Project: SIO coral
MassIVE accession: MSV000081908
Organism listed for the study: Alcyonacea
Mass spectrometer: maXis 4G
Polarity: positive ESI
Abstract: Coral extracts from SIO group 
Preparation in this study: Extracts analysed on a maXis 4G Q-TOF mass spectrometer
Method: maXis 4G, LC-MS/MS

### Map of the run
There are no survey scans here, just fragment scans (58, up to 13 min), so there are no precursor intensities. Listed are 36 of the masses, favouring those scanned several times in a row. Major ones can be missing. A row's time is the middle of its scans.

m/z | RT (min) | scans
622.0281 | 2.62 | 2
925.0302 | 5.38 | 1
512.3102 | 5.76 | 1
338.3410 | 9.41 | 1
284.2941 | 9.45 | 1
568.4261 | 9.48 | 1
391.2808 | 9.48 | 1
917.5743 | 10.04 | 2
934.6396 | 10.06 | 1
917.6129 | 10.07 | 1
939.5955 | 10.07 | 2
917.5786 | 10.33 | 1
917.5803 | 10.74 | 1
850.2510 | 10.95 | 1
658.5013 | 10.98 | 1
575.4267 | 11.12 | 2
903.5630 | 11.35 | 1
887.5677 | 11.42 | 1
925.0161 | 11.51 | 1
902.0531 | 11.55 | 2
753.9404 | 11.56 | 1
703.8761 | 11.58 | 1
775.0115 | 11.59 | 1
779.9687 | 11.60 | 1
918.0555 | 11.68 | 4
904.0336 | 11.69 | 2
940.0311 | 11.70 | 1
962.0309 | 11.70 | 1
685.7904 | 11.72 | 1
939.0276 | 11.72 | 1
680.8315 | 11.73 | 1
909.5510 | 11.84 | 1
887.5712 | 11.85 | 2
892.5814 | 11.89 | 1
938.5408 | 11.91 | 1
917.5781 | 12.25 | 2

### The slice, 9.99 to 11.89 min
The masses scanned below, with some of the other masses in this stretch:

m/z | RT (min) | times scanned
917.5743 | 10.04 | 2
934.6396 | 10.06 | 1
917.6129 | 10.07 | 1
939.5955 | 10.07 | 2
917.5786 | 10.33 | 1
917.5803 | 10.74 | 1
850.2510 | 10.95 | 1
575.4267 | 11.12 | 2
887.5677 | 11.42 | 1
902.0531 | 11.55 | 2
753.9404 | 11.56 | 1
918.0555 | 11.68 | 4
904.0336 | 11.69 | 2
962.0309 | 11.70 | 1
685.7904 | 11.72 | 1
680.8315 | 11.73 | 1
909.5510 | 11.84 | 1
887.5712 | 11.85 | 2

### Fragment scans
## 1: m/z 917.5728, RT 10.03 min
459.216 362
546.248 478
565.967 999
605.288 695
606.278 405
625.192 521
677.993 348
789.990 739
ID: Tentative composition C50H81N2O13+. Much of the strong signal is not assigned to this ion.

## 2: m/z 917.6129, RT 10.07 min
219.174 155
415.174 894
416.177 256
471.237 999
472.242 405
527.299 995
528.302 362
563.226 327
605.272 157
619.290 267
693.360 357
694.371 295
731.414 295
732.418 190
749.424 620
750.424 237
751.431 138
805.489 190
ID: Tentatively CC(C)(C)c1cc(CCC(=O)OCC(CO)(COC(=O)CCc2cc(C(C)(C)C)c(O)c(C(C)(C)C)c2)COC(=O)CCc2cc(C(C)(C)C)c(O)c(C(C)(C)C)c2)cc(C(C)(C)C)c1O (C56H84O10, [M+H]+). Estimated probability 0.64.
Structure candidates for C56H84O10 [M+H]+, most likely first:
CC(C)(C)c1cc(CCC(=O)OCC(CO)(COC(=O)CCc2cc(C(C)(C)C)c(O)c(C(C)(C)C)c2)COC(=O)CCc2cc(C(C)(C)C)c(O)c(C(C)(C)C)c2)cc(C(C)(C)C)c1O 0.64
something else 0.36
Annotated peaks:
805.489 = C48H69O10+
749.424 = C44H61O10+
732.418 = C44H60O9+•
731.414 = C44H59O9+
694.371 = C40H54O10+•
693.360 = C40H53O10+
619.290 = C36H43O9+
605.272 = C35H41O9+
563.226 = C32H35O9+
527.299 = C31H43O7+
471.237 = C27H35O7+
415.174 = C23H27O7+
219.174 = C15H23O+

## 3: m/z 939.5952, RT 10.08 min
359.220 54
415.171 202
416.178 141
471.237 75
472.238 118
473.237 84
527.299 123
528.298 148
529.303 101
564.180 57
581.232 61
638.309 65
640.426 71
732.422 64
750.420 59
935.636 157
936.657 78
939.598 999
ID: Comes out with scan 2, and the two masses fit one molecule, C56H84O10, as [M+H]+ there and [M+Na]+ here. [M+Na]+ of C56H84O10; a weak lead is CC(C)(C)c1cc(CCC(=O)OCC(CO)(COC(=O)CCc2cc(C(C)(C)C)c(O)c(C(C)(C)C)c2)COC(=O)CCc2cc(C(C)(C)C)c(O)c(C(C)(C)C)c2)cc(C(C)(C)C)c1O or something close to it. Estimated probability 0.51.
Structure candidates for C56H84O10 [M+Na]+, most likely first:
CC(C)(C)c1cc(CCC(=O)OCC(CO)(COC(=O)CCc2cc(C(C)(C)C)c(O)c(C(C)(C)C)c2)COC(=O)CCc2cc(C(C)(C)C)c(O)c(C(C)(C)C)c2)cc(C(C)(C)C)c1O 0.38
COCC(COC(=O)CCc1cc(C(C)C)c(O)c(C(C)(C)C)c1)(COC(=O)CCc1cc(C(C)(C)C)c(O)c(C(C)(C)C)c1)COC(=O)CCc1cc(C(C)(C)C)c(O)c(C(C)(C)C)c1 0.05
something else 0.57
Annotated peaks:
939.598 = C56H84NaO10+ (precursor)
638.309 = C36H46O10+•
581.232 = C30H38NaO10+
471.237 = C27H35O7+
416.178 = C21H29NaO7+•
415.171 = C21H28NaO7+
359.220 = C22H31O4+

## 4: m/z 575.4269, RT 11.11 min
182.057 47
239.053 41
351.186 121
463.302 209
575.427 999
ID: Tentative composition C33H60NaO6+. This scan alone may not settle the call. Estimated probability 0.82.
Annotated peaks:
575.427 = C33H60NaO6+ (precursor)
463.302 = C25H44NaO6+
239.053 = C9H12NaO6+
182.057 = C9H10O4+•

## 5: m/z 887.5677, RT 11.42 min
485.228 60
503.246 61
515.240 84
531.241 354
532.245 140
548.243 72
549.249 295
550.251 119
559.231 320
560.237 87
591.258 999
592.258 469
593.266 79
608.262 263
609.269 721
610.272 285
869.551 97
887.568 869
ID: Tentative composition C55H75N4O6+. Estimated probability 0.74. Class: Tetrapyrroles and derivatives. This scan alone may not settle the call.
Structure candidates for C55H74N4O6 [M+H]+, most likely first:
Bacteriochlorophyll B, CC=C1c2cc3[nH]c4c(c3C)C(=O)C(C(=O)OC)c4c3nc(cc4[nH]c(cc(n2)C1C)c(C(C)=O)c4C)C(C)C3CCC(=O)OCC=C(C)CCCC(C)CCCC(C)CCCC(C)C 0.12
C=Cc1c2[nH]c(c1C)C=C1NC(=C3c4[nH]c(c(C)c4C(=O)C3C(=O)OC)C=c3[nH]c(c(C=O)c3CC)=C2)C(CCC(=O)OCC=C(C)CCCC(C)CCCC(C)CCCC(C)C)C1C 0.04
C=Cc1c(=CO)c2cc3nc(c4c5nc(cc6[nH]c(cc1[nH]2)c(C)c6CC)=C(C)C5=C(O)C4C(=O)OC)C(CCC(=O)OCC=C(C)CCCC(C)CCCC(C)CCCC(C)C)C3C 0.03
something else 0.81
Annotated peaks:
887.568 = C55H75N4O6+ (precursor)
869.551 = C55H73N4O5+ (loss of H2O)
609.269 = C35H37N4O6+
608.262 = C35H36N4O6+•
593.266 = C36H37N2O6+
591.258 = C35H35N4O5+
559.231 = C34H31N4O4+
549.249 = C33H33N4O4+
548.243 = C35H34NO5+
531.241 = C35H33NO4+•

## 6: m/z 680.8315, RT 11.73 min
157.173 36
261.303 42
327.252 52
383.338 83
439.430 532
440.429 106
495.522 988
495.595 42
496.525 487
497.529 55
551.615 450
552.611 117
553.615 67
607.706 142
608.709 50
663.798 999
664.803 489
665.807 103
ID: Reads as inorganic or metal-containing ion. Estimated probability 0.80.

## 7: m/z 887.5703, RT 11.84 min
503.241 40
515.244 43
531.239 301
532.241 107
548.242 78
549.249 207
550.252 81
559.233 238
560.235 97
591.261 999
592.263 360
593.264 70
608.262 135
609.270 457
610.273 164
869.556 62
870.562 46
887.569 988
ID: Tentative composition C55H75N4O6+. This scan alone may not settle the call. Estimated probability 0.66.
Structure candidates for C55H74N4O6 [M+H]+, most likely first:
Bacteriochlorophyll B, CC=C1c2cc3[nH]c4c(c3C)C(=O)C(C(=O)OC)c4c3nc(cc4[nH]c(cc(n2)C1C)c(C(C)=O)c4C)C(C)C3CCC(=O)OCC=C(C)CCCC(C)CCCC(C)CCCC(C)C 0.24
C=Cc1c2[nH]c(c1C)C=C1NC(=C3c4[nH]c(c(C)c4C(=O)C3C(=O)OC)C=c3[nH]c(c(C=O)c3CC)=C2)C(CCC(=O)OCC=C(C)CCCC(C)CCCC(C)CCCC(C)C)C1C 0.03
something else 0.73
Annotated peaks:
887.569 = C55H75N4O6+ (precursor)
869.556 = C55H73N4O5+ (loss of H2O)
609.270 = C35H37N4O6+
608.262 = C35H36N4O6+•
591.261 = C35H35N4O5+
559.233 = C34H31N4O4+
549.249 = C33H33N4O4+
548.242 = C35H34NO5+
531.239 = C33H31N4O3+

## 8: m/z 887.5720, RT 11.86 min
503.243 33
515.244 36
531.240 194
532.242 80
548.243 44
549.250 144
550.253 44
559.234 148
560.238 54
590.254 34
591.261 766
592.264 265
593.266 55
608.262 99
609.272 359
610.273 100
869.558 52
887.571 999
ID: Tentative composition C55H75N4O6+. This scan alone may not settle the call. Estimated probability 0.52.
Structure candidates for C55H74N4O6 [M+H]+, most likely first:
Bacteriochlorophyll B, CC=C1c2cc3[nH]c4c(c3C)C(=O)C(C(=O)OC)c4c3nc(cc4[nH]c(cc(n2)C1C)c(C(C)=O)c4C)C(C)C3CCC(=O)OCC=C(C)CCCC(C)CCCC(C)CCCC(C)C 0.17
something else 0.83
Annotated peaks:
887.571 = C55H75N4O6+ (precursor)
869.558 = C55H73N4O5+ (loss of H2O)
609.272 = C35H37N4O6+
608.262 = C35H36N4O6+•
591.261 = C35H35N4O5+
590.254 = C37H36NO6+
559.234 = C34H31N4O4+
549.250 = C33H33N4O4+
548.243 = C35H34NO5+
531.240 = C33H31N4O3+

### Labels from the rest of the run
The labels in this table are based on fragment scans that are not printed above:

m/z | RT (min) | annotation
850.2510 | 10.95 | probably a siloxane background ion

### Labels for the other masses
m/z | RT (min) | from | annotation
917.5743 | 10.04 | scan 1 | tentatively C50H81N2O13+ (the spectrum may be mixed)
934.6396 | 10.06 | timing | probably [M+NH4]+ of the molecule that gives 917.6129 (C56H84O10), usually a lab contaminant
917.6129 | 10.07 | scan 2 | tentatively CC(C)(C)c1cc(CCC(=O)OCC(CO)(COC(=O)CCc2cc(C(C)(C)C)c(O)c(C(C)(C)C)c2)COC(=O)CCc2cc(C(C)(C)C)c(O)c(C(C)(C)C)c2)cc(C(C)(C)C)c1O, C56H84O10 [M+H]+, usually a lab contaminant
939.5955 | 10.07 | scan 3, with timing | probably [M+Na]+ of the molecule that gives 917.6129 (C56H84O10), usually a lab contaminant
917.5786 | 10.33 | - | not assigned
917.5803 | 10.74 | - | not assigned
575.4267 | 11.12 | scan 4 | tentatively C33H60NaO6+
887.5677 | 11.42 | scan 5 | tentatively C55H75N4O6+
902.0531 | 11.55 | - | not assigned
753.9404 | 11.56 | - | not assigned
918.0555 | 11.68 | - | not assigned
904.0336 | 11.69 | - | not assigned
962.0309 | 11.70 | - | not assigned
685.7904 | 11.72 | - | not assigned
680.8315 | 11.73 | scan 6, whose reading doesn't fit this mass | not assigned
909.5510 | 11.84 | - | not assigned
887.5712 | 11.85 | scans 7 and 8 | tentatively C55H75N4O6+

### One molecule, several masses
- At 10.07 min, 3 masses probably come from one molecule, tentatively CC(C)(C)c1cc(CCC(=O)OCC(CO)(COC(=O)CCc2cc(C(C)(C)C)c(O)c(C(C)(C)C)c2)COC(=O)CCc2cc(C(C)(C)C)c(O)c(C(C)(C)C)c2)cc(C(C)(C)C)c1O (C56H84O10), usually a lab contaminant: 917.6129 [M+H]+, 939.5955 [M+Na]+ and 934.6396 [M+NH4]+.